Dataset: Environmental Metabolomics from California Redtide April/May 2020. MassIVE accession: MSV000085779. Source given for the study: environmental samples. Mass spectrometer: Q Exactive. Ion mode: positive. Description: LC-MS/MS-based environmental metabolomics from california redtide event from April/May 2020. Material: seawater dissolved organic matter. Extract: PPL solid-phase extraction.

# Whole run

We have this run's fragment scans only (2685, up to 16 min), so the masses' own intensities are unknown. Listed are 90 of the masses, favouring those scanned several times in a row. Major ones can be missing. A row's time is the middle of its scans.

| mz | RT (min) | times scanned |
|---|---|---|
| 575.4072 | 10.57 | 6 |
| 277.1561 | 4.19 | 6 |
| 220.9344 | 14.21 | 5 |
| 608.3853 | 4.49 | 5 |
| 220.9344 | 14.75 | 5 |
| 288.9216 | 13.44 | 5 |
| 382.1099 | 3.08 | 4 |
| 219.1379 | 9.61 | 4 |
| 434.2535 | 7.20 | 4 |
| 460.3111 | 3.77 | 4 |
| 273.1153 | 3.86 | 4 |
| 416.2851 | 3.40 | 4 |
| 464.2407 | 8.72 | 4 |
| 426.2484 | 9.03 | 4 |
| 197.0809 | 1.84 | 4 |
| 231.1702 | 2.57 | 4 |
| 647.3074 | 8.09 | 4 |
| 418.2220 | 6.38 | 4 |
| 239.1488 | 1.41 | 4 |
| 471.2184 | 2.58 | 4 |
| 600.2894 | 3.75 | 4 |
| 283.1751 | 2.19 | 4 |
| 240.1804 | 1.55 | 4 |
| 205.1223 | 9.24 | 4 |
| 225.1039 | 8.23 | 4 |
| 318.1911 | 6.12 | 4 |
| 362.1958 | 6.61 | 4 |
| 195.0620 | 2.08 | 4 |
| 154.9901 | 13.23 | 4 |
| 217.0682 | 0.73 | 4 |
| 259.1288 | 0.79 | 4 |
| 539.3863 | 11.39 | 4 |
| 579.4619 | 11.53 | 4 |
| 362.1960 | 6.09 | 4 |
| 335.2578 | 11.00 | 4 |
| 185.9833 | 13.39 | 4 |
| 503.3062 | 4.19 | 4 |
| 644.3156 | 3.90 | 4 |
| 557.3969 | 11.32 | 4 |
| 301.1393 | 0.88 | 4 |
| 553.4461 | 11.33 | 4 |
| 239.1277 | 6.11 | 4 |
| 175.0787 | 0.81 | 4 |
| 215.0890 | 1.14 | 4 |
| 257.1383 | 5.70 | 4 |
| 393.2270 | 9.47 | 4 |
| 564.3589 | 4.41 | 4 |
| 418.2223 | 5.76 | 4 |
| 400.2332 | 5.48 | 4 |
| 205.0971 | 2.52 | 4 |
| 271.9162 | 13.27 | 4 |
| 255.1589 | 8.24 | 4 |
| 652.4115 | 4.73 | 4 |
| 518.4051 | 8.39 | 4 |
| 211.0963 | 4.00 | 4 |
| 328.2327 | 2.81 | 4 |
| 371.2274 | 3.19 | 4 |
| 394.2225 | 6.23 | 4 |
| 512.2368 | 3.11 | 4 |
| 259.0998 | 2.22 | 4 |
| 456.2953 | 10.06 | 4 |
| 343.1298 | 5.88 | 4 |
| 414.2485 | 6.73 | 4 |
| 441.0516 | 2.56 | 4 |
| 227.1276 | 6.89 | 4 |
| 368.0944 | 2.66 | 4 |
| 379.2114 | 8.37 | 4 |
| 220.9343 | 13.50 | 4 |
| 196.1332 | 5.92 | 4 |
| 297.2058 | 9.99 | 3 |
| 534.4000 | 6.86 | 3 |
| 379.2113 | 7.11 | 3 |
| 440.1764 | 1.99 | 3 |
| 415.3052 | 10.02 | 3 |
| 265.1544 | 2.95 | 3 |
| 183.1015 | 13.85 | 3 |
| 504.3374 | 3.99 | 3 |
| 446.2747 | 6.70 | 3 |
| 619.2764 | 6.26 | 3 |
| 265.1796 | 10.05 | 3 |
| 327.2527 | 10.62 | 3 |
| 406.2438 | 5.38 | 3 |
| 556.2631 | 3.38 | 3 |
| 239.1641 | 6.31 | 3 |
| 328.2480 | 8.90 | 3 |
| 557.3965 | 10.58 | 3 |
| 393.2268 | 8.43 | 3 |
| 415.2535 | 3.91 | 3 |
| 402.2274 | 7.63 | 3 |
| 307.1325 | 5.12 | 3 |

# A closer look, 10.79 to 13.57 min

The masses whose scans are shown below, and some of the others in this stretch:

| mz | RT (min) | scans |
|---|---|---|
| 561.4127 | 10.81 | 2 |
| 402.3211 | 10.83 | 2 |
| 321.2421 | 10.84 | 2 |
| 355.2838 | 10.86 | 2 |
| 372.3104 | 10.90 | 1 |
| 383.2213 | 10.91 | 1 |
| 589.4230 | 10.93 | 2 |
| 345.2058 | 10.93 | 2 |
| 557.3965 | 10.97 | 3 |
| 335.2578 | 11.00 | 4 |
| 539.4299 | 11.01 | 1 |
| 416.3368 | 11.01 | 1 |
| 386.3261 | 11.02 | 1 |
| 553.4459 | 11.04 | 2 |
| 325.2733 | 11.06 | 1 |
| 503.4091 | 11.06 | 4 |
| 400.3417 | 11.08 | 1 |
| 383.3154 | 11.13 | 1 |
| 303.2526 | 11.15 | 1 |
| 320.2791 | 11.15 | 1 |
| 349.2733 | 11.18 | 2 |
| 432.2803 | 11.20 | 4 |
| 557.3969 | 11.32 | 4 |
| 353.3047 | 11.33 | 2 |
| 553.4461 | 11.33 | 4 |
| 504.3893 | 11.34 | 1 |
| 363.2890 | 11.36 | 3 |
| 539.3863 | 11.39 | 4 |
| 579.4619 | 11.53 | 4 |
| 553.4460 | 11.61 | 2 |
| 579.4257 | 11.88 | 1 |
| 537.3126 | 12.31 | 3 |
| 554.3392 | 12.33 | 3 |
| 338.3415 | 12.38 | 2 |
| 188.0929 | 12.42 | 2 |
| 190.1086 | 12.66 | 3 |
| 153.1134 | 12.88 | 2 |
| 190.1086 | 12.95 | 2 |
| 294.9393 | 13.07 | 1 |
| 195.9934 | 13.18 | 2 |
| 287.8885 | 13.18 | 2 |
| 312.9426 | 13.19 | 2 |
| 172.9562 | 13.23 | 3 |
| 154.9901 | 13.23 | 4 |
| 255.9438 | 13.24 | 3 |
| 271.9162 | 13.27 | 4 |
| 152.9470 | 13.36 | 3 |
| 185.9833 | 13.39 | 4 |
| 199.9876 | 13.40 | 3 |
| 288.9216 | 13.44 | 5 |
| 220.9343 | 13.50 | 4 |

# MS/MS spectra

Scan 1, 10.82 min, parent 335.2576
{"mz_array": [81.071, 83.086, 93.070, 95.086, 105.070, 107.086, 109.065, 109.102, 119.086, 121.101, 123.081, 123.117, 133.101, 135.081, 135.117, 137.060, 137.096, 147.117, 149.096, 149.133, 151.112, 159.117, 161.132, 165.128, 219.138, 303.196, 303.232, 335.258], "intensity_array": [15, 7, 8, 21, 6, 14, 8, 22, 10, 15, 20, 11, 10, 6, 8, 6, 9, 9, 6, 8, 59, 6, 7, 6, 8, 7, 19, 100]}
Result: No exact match. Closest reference: FA 18:3 ([M+H]+ 279.2319), shifted by +56.0262 (+C3H4O). That gives C21H34O3 ([M+H]+). The scaffold is a hypothesis.
Peak formulas, by exact mass: m/z 81.071 C6H9+ | m/z 83.086 C6H11+ | m/z 93.070 C7H9+ | m/z 95.086 C7H11+ | m/z 105.070 C8H9+ | m/z 107.086 C8H11+ | m/z 109.065 C7H9O+ | m/z 109.102 C8H13+ | m/z 119.086 C9H11+ | m/z 123.117 C9H15+ | m/z 135.081 C9H11O+ | m/z 135.117 C10H15+ | m/z 137.096 C9H13O+ | m/z 147.117 C11H15+ | m/z 149.096 C10H13O+ | m/z 149.133 C11H17+ | m/z 151.112 C10H15O+ | m/z 159.117 C12H15+ | m/z 161.132 C12H17+ | m/z 165.128 C11H17O+ | m/z 219.138 C14H19O2+ | m/z 335.258 precursor

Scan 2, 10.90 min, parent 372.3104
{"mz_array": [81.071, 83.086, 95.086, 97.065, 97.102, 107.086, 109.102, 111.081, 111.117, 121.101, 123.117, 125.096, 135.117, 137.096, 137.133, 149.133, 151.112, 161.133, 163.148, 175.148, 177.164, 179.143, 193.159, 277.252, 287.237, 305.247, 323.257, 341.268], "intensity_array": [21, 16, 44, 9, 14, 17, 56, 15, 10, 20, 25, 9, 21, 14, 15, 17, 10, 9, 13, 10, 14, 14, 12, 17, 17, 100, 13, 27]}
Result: Composition C21H42NO4+; not identified further.
Peak formulas, by exact mass: m/z 81.071 C6H9+ | m/z 83.086 C6H11+ | m/z 95.086 C7H11+ | m/z 97.065 C6H9O+ | m/z 97.102 C7H13+ | m/z 107.086 C8H11+ | m/z 109.102 C8H13+ | m/z 111.081 C7H11O+ | m/z 111.117 C8H15+ | m/z 123.117 C9H15+ | m/z 125.096 C8H13O+ | m/z 135.117 C10H15+ | m/z 137.096 C9H13O+ | m/z 137.133 C10H17+ | m/z 149.133 C11H17+ | m/z 151.112 C10H15O+ | m/z 161.133 C12H17+ | m/z 163.148 C12H19+ | m/z 175.148 C13H19+ | m/z 177.164 C13H21+ | m/z 179.143 C12H19O+ | m/z 193.159 C13H21O+ | m/z 277.252 C19H33O+ | m/z 287.237 C20H31O+ | m/z 305.247 C20H33O2+ | m/z 341.268 C20H37O4+ loss of CH5N

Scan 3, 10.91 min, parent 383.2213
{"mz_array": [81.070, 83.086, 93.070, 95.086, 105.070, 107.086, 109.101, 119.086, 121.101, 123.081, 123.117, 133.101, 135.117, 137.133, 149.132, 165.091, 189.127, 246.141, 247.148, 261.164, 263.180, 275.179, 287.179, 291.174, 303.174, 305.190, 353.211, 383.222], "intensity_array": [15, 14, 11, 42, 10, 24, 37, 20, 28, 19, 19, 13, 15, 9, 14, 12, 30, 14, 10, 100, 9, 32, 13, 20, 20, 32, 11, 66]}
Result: Composition C24H31O4+; not identified further.
Peak formulas, by exact mass: m/z 81.070 C6H9+ | m/z 83.086 C6H11+ | m/z 93.070 C7H9+ | m/z 95.086 C7H11+ | m/z 105.070 C8H9+ | m/z 107.086 C8H11+ | m/z 109.101 C8H13+ | m/z 119.086 C9H11+ | m/z 123.117 C9H15+ | m/z 135.117 C10H15+ | m/z 137.133 C10H17+ | m/z 149.132 C11H17+ | m/z 165.091 C10H13O2+ | m/z 189.127 C13H17O+ | m/z 246.141 C19H18+• | m/z 247.148 C19H19+ | m/z 261.164 C20H21+ | m/z 263.180 C20H23+ | m/z 275.179 C21H23+ | m/z 291.174 C21H23O+ loss of C3H8O3 | m/z 305.190 C22H25O+ loss of C2H6O3 | m/z 353.211 C23H29O3+ loss of CH2O | m/z 383.222 precursor

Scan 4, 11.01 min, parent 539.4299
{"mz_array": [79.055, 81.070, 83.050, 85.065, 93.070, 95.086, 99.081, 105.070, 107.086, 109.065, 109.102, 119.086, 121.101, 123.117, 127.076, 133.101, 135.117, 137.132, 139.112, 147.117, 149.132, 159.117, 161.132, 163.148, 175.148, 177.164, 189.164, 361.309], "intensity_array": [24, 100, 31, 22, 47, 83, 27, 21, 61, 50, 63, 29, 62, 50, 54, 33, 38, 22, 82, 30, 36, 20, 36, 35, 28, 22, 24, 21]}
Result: Tentative composition C32H59O6+. Another ion of the same compound would help confirm this.
Peak formulas, by exact mass: m/z 79.055 C6H7+ | m/z 81.070 C6H9+ | m/z 83.050 C5H7O+ | m/z 85.065 C5H9O+ | m/z 93.070 C7H9+ | m/z 95.086 C7H11+ | m/z 99.081 C6H11O+ | m/z 105.070 C8H9+ | m/z 107.086 C8H11+ | m/z 109.065 C7H9O+ | m/z 109.102 C8H13+ | m/z 119.086 C9H11+ | m/z 123.117 C9H15+ | m/z 127.076 C7H11O2+ | m/z 135.117 C10H15+ | m/z 137.132 C10H17+ | m/z 139.112 C9H15O+ | m/z 147.117 C11H15+ | m/z 149.132 C11H17+ | m/z 159.117 C12H15+ | m/z 161.132 C12H17+ | m/z 163.148 C12H19+ | m/z 175.148 C13H19+ | m/z 177.164 C13H21+ | m/z 189.164 C14H21+

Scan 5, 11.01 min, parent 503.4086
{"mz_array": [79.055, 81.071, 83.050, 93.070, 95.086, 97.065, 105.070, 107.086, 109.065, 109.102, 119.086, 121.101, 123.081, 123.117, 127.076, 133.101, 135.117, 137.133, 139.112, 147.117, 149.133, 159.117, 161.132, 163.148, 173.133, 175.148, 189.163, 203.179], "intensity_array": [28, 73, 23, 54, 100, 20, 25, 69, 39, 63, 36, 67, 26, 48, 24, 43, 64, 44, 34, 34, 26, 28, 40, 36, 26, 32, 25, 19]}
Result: Composition C32H55O4+; not identified further.
Peak formulas, by exact mass: m/z 79.055 C6H7+ | m/z 81.071 C6H9+ | m/z 83.050 C5H7O+ | m/z 93.070 C7H9+ | m/z 95.086 C7H11+ | m/z 97.065 C6H9O+ | m/z 105.070 C8H9+ | m/z 107.086 C8H11+ | m/z 109.065 C7H9O+ | m/z 109.102 C8H13+ | m/z 119.086 C9H11+ | m/z 123.117 C9H15+ | m/z 127.076 C7H11O2+ | m/z 135.117 C10H15+ | m/z 137.133 C10H17+ | m/z 139.112 C9H15O+ | m/z 147.117 C11H15+ | m/z 149.133 C11H17+ | m/z 159.117 C12H15+ | m/z 161.132 C12H17+ | m/z 163.148 C12H19+ | m/z 173.133 C13H17+ | m/z 175.148 C13H19+ | m/z 189.163 C14H21+ | m/z 203.179 C15H23+

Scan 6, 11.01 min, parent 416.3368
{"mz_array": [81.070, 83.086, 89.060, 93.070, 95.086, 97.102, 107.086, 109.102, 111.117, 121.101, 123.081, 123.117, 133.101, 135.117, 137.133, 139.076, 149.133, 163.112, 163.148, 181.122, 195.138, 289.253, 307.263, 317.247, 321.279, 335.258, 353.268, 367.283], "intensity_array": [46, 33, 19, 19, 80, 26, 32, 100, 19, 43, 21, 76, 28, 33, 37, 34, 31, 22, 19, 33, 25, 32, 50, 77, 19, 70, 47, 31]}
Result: C23H46NO5+; most likely C23H42O5 as [M+NH4]+. No structure assigned.
Peak formulas, by exact mass: m/z 81.070 C6H9+ | m/z 83.086 C6H11+ | m/z 93.070 C7H9+ | m/z 95.086 C7H11+ | m/z 97.102 C7H13+ | m/z 107.086 C8H11+ | m/z 109.102 C8H13+ | m/z 111.117 C8H15+ | m/z 123.117 C9H15+ | m/z 135.117 C10H15+ | m/z 137.133 C10H17+ | m/z 139.076 C8H11O2+ | m/z 149.133 C11H17+ | m/z 163.112 C11H15O+ | m/z 163.148 C12H19+ | m/z 181.122 C11H17O2+ | m/z 195.138 C12H19O2+ | m/z 289.253 C20H33O+ | m/z 307.263 C20H35O2+ | m/z 317.247 C21H33O2+ | m/z 321.279 C21H37O2+ | m/z 335.258 C21H35O3+

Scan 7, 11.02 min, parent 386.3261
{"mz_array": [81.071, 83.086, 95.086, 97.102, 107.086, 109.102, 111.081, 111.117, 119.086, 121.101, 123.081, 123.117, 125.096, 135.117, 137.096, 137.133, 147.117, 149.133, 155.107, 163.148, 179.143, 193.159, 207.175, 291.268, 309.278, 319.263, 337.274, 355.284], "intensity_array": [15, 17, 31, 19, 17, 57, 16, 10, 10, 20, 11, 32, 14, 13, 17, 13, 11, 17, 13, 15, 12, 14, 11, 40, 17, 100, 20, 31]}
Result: Composition C22H44NO4+; not identified further.
Peak formulas, by exact mass: m/z 81.071 C6H9+ | m/z 83.086 C6H11+ | m/z 95.086 C7H11+ | m/z 97.102 C7H13+ | m/z 107.086 C8H11+ | m/z 109.102 C8H13+ | m/z 111.081 C7H11O+ | m/z 111.117 C8H15+ | m/z 119.086 C9H11+ | m/z 123.117 C9H15+ | m/z 125.096 C8H13O+ | m/z 135.117 C10H15+ | m/z 137.096 C9H13O+ | m/z 137.133 C10H17+ | m/z 147.117 C11H15+ | m/z 149.133 C11H17+ | m/z 155.107 C9H15O2+ | m/z 163.148 C12H19+ | m/z 179.143 C12H19O+ | m/z 193.159 C13H21O+ | m/z 207.175 C14H23O+ | m/z 291.268 C20H35O+ | m/z 309.278 C20H37O2+ loss of C2H7NO2 | m/z 319.263 C21H35O2+ | m/z 337.274 C21H37O3+ | m/z 355.284 C21H39O4+ loss of CH5N

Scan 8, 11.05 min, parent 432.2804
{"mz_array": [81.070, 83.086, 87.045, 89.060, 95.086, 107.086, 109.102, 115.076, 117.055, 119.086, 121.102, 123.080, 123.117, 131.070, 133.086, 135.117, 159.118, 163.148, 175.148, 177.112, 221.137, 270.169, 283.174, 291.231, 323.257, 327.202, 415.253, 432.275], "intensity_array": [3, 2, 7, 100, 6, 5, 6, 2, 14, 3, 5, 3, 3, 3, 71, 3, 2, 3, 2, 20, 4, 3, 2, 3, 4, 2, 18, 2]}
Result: Nonaethylene glycol, OCCOCCOCCOCCOCCOCCOCCOCCOCCO or a close isomer (C18H38O10, [M+NH4]+). Likely class: Organooxygen compounds.
Peak formulas, by exact mass: m/z 87.045 C4H7O2+ | m/z 89.060 C4H9O2+ | m/z 95.086 C7H11+ | m/z 107.086 C8H11+ | m/z 109.102 C8H13+ | m/z 117.055 C5H9O3+ | m/z 177.112 C8H17O4+
Candidates for C18H38O10 [M+NH4]+, with the chance of each: Nonaethylene glycol, OCCOCCOCCOCCOCCOCCOCCOCCOCCO: 0.42 | none of these: 0.58

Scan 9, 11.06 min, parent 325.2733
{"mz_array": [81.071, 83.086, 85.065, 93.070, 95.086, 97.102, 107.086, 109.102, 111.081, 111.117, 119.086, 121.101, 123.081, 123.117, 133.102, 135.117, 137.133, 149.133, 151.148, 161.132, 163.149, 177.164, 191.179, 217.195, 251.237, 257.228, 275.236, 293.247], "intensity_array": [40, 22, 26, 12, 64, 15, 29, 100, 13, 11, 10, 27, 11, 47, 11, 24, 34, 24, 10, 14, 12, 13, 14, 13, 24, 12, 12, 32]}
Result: Composition C20H37O3+; not identified further.
Peak formulas, by exact mass: m/z 81.071 C6H9+ | m/z 83.086 C6H11+ | m/z 85.065 C5H9O+ | m/z 93.070 C7H9+ | m/z 95.086 C7H11+ | m/z 97.102 C7H13+ | m/z 107.086 C8H11+ | m/z 109.102 C8H13+ | m/z 111.081 C7H11O+ | m/z 111.117 C8H15+ | m/z 119.086 C9H11+ | m/z 123.117 C9H15+ | m/z 135.117 C10H15+ | m/z 137.133 C10H17+ | m/z 149.133 C11H17+ | m/z 151.148 C11H19+ | m/z 161.132 C12H17+ | m/z 163.149 C12H19+ | m/z 177.164 C13H21+ | m/z 191.179 C14H23+ | m/z 251.237 C17H31O+ loss of C3H6O2 | m/z 293.247 C19H33O2+ loss of CH4O

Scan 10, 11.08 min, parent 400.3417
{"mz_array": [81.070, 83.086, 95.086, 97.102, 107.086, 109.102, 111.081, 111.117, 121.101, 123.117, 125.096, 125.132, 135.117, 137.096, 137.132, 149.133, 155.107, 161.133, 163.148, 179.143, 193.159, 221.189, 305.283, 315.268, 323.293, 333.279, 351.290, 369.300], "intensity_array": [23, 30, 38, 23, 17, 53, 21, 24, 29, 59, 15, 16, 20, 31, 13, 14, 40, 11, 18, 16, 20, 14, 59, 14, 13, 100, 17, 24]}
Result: C23H46NO4+; most likely C23H42O4 as [M+NH4]+. No structure assigned.
Peak formulas, by exact mass: m/z 81.070 C6H9+ | m/z 83.086 C6H11+ | m/z 95.086 C7H11+ | m/z 97.102 C7H13+ | m/z 107.086 C8H11+ | m/z 109.102 C8H13+ | m/z 111.081 C7H11O+ | m/z 111.117 C8H15+ | m/z 123.117 C9H15+ | m/z 125.096 C8H13O+ | m/z 125.132 C9H17+ | m/z 135.117 C10H15+ | m/z 137.096 C9H13O+ | m/z 137.132 C10H17+ | m/z 149.133 C11H17+ | m/z 155.107 C9H15O2+ | m/z 161.133 C12H17+ | m/z 163.148 C12H19+ | m/z 179.143 C12H19O+ | m/z 193.159 C13H21O+ | m/z 305.283 C21H37O+ | m/z 333.279 C22H37O2+ | m/z 351.290 C22H39O3+ | m/z 369.300 C22H41O4+ loss of CH5N

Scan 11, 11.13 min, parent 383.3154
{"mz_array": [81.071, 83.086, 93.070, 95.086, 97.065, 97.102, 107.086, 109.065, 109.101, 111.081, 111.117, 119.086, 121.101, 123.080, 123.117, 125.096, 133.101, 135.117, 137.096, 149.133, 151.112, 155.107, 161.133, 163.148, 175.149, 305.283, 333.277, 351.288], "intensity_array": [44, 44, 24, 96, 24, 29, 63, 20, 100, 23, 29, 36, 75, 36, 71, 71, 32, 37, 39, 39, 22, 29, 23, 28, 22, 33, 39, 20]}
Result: Elutes with scan 10, and the two masses fit one molecule, C23H42O4, as [M+NH4]+ there and [M+H]+ here. That would make the ion C23H43O4+.
Peak formulas, by exact mass: m/z 81.071 C6H9+ | m/z 83.086 C6H11+ | m/z 93.070 C7H9+ | m/z 95.086 C7H11+ | m/z 97.065 C6H9O+ | m/z 97.102 C7H13+ | m/z 107.086 C8H11+ | m/z 109.065 C7H9O+ | m/z 109.101 C8H13+ | m/z 111.081 C7H11O+ | m/z 111.117 C8H15+ | m/z 119.086 C9H11+ | m/z 123.117 C9H15+ | m/z 125.096 C8H13O+ | m/z 135.117 C10H15+ | m/z 137.096 C9H13O+ | m/z 149.133 C11H17+ | m/z 151.112 C10H15O+ | m/z 155.107 C9H15O2+ | m/z 161.133 C12H17+ | m/z 163.148 C12H19+ | m/z 175.149 C13H19+

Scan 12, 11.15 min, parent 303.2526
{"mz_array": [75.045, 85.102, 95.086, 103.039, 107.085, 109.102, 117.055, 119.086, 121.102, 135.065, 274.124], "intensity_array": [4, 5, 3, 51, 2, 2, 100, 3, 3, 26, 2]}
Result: C17H35O4+; most likely C17H34O4 as [M+H]+. No structure assigned.
Peak formulas, by exact mass: m/z 85.102 C6H13+ | m/z 103.039 C4H7O3+ | m/z 117.055 C5H9O3+ | m/z 135.065 C5H11O4+

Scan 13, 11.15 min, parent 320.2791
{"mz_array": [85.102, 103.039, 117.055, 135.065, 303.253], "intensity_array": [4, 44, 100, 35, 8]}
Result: Appears at about the same time as scan 12, and the two masses fit one molecule, C17H34O4, as [M+H]+ there and [M+NH4]+ here. Tentatively methyl 2-(2-dodecoxyethoxy)acetate, CCCCCCCCCCCCOCCOCC(=O)OC or a related isomer (C17H34O4, [M+NH4]+).
Peak formulas, by exact mass: m/z 103.039 C4H7O3+ | m/z 117.055 C5H9O3+ | m/z 135.065 C5H11O4+ | m/z 303.253 C17H35O4+ loss of NH3
Candidates for C17H34O4 [M+NH4]+, with the chance of each: methyl 2-(2-dodecoxyethoxy)acetate, CCCCCCCCCCCCOCCOCC(=O)OC: 0.42 | none of these: 0.58

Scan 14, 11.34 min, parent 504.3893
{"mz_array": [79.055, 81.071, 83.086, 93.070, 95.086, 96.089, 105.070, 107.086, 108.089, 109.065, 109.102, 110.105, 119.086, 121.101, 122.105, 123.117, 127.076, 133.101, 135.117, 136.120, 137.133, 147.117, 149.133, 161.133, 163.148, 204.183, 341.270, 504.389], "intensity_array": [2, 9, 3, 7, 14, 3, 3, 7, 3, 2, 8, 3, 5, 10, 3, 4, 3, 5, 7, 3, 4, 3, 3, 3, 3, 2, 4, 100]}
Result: Fragments with one fitting formula: 163.148 C12H19+, 161.133 C12H17+, 149.133 C11H17+, 147.117 C11H15+, 137.133 C10H17+, 135.117 C10H15+, 127.076 C7H11O2+, 123.117 C9H15+, 119.086 C9H11+, 109.102 C8H13+, 109.065 C7H9O+, 107.086 C8H11+, 105.070 C8H9+, 95.086 C7H11+, 93.070 C7H9+, 83.086 C6H11+, 79.055 C6H7+.

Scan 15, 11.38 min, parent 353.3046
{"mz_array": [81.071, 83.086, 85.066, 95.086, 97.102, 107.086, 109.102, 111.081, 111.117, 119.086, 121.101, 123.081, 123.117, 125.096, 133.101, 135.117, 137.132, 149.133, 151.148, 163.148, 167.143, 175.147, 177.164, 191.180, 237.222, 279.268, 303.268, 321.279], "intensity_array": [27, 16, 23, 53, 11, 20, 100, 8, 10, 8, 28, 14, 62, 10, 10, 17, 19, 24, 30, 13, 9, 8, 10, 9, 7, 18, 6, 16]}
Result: Composition C22H41O3+; not identified further.
Peak formulas, by exact mass: m/z 81.071 C6H9+ | m/z 83.086 C6H11+ | m/z 85.066 C5H9O+ | m/z 95.086 C7H11+ | m/z 97.102 C7H13+ | m/z 107.086 C8H11+ | m/z 109.102 C8H13+ | m/z 111.081 C7H11O+ | m/z 111.117 C8H15+ | m/z 119.086 C9H11+ | m/z 123.117 C9H15+ | m/z 125.096 C8H13O+ | m/z 135.117 C10H15+ | m/z 137.132 C10H17+ | m/z 149.133 C11H17+ | m/z 151.148 C11H19+ | m/z 163.148 C12H19+ | m/z 167.143 C11H19O+ | m/z 177.164 C13H21+ | m/z 191.180 C14H23+ | m/z 237.222 C16H29O+ | m/z 279.268 C19H35O+ loss of C3H6O2 | m/z 303.268 C21H35O+ | m/z 321.279 C21H37O2+ loss of CH4O

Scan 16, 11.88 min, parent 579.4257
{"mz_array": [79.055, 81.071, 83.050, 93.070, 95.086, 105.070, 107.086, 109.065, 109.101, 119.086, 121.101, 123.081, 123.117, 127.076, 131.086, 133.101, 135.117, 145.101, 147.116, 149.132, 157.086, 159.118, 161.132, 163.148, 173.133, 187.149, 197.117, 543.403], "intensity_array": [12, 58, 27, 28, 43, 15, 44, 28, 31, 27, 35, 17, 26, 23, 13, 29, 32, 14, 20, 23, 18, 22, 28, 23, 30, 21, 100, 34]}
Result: Fragments with one fitting formula: 173.133 C13H17+, 161.132 C12H17+, 157.086 C8H13O3+, 149.132 C11H17+, 145.101 C11H13+, 135.117 C10H15+, 131.086 C10H11+, 127.076 C7H11O2+, 123.117 C9H15+, 119.086 C9H11+, 109.101 C8H13+, 109.065 C7H9O+, 107.086 C8H11+, 105.070 C8H9+, 95.086 C7H11+, 93.070 C7H9+, 83.050 C5H7O+, 79.055 C6H7+.

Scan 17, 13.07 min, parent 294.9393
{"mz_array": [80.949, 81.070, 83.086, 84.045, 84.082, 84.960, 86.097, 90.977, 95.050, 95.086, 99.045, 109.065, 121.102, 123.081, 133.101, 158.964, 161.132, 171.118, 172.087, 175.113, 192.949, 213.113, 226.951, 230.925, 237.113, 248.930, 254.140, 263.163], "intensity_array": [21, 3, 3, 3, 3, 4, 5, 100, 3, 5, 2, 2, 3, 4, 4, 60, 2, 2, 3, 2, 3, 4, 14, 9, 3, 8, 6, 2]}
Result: Reads as salt cluster ion.

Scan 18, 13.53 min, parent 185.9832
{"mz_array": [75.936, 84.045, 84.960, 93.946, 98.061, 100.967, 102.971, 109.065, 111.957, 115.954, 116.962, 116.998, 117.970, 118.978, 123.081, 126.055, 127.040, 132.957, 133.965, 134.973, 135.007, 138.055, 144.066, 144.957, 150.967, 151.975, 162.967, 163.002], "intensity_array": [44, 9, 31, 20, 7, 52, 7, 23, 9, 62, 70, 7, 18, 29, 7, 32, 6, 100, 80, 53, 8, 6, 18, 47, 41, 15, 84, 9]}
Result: Reads as inorganic or metal-containing ion.

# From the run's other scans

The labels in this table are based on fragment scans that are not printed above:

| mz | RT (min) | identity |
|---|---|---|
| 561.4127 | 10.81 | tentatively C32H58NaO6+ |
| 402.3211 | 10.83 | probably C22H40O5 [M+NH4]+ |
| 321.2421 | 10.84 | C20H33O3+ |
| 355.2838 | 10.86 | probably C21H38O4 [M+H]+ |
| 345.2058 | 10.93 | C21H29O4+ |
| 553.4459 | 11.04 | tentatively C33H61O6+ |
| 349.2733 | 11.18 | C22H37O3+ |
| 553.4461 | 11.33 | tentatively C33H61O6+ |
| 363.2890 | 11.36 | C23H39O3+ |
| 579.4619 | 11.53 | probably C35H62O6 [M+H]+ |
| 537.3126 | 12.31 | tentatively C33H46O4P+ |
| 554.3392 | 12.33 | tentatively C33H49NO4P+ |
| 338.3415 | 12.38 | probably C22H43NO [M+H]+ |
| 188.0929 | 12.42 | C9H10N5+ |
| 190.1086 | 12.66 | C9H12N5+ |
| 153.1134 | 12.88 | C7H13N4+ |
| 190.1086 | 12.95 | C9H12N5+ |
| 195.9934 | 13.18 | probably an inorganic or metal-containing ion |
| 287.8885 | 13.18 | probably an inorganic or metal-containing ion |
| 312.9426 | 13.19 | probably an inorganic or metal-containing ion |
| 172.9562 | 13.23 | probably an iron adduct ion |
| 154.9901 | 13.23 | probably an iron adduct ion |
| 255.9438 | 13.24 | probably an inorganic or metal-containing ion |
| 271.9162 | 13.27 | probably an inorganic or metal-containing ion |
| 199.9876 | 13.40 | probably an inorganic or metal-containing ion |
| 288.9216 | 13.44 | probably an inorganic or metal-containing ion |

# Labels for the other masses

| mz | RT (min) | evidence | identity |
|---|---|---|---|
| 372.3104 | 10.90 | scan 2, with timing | probably [M+NH4]+ of the molecule that gives 355.2838 (C21H38O4) |
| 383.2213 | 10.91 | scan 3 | C24H31O4+ |
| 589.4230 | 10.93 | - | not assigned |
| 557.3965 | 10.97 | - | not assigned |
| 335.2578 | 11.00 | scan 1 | probably C21H34O3 [M+H]+ |
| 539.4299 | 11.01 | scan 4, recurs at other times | tentatively C32H59O6+ (perhaps background, or a peak's tail) |
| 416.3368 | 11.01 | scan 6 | probably C23H42O5 [M+NH4]+ |
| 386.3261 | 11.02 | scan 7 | C22H44NO4+ |
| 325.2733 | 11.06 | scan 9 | C20H37O3+ |
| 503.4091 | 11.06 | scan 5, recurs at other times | C32H55O4+ (perhaps background, or a peak's tail) |
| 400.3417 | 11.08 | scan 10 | probably C23H42O4 [M+NH4]+ |
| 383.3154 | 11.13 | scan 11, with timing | probably [M+H]+ of the molecule that gives 400.3417 (C23H42O4) |
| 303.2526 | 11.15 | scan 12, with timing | probably [M+H]+ of the molecule that gives 320.2791 (tentatively methyl 2-(2-dodecoxyethoxy)acetate or an isomer), usually a lab contaminant |
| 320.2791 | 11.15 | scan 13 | tentatively methyl 2-(2-dodecoxyethoxy)acetate or an isomer, C17H34O4 [M+NH4]+, usually a lab contaminant |
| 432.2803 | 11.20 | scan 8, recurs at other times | Nonaethylene glycol or an isomer, C18H38O10 [M+NH4]+, usually a lab contaminant (perhaps background, or a peak's tail) |
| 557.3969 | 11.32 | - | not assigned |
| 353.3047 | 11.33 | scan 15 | C22H41O3+ |
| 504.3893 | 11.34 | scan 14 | not assigned |
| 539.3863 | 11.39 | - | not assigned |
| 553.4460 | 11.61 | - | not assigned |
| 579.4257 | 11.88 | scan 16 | not assigned |
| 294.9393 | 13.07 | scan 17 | probably a salt cluster ion |
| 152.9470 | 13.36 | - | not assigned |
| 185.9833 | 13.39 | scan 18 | probably an inorganic or metal-containing ion |
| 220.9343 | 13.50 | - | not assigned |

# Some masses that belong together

- At 10.86 min, 2 masses probably come from one molecule, C21H38O4: 355.2838 [M+H]+ and 372.3104 [M+NH4]+.
- At 11.08 min, 2 masses probably come from one molecule, C23H42O4: 400.3417 [M+NH4]+ and 383.3154 [M+H]+.
- At 11.15 min, 2 masses probably come from one molecule, tentatively methyl 2-(2-dodecoxyethoxy)acetate or an isomer (C17H34O4), usually a lab contaminant: 320.2791 [M+NH4]+ and 303.2526 [M+H]+.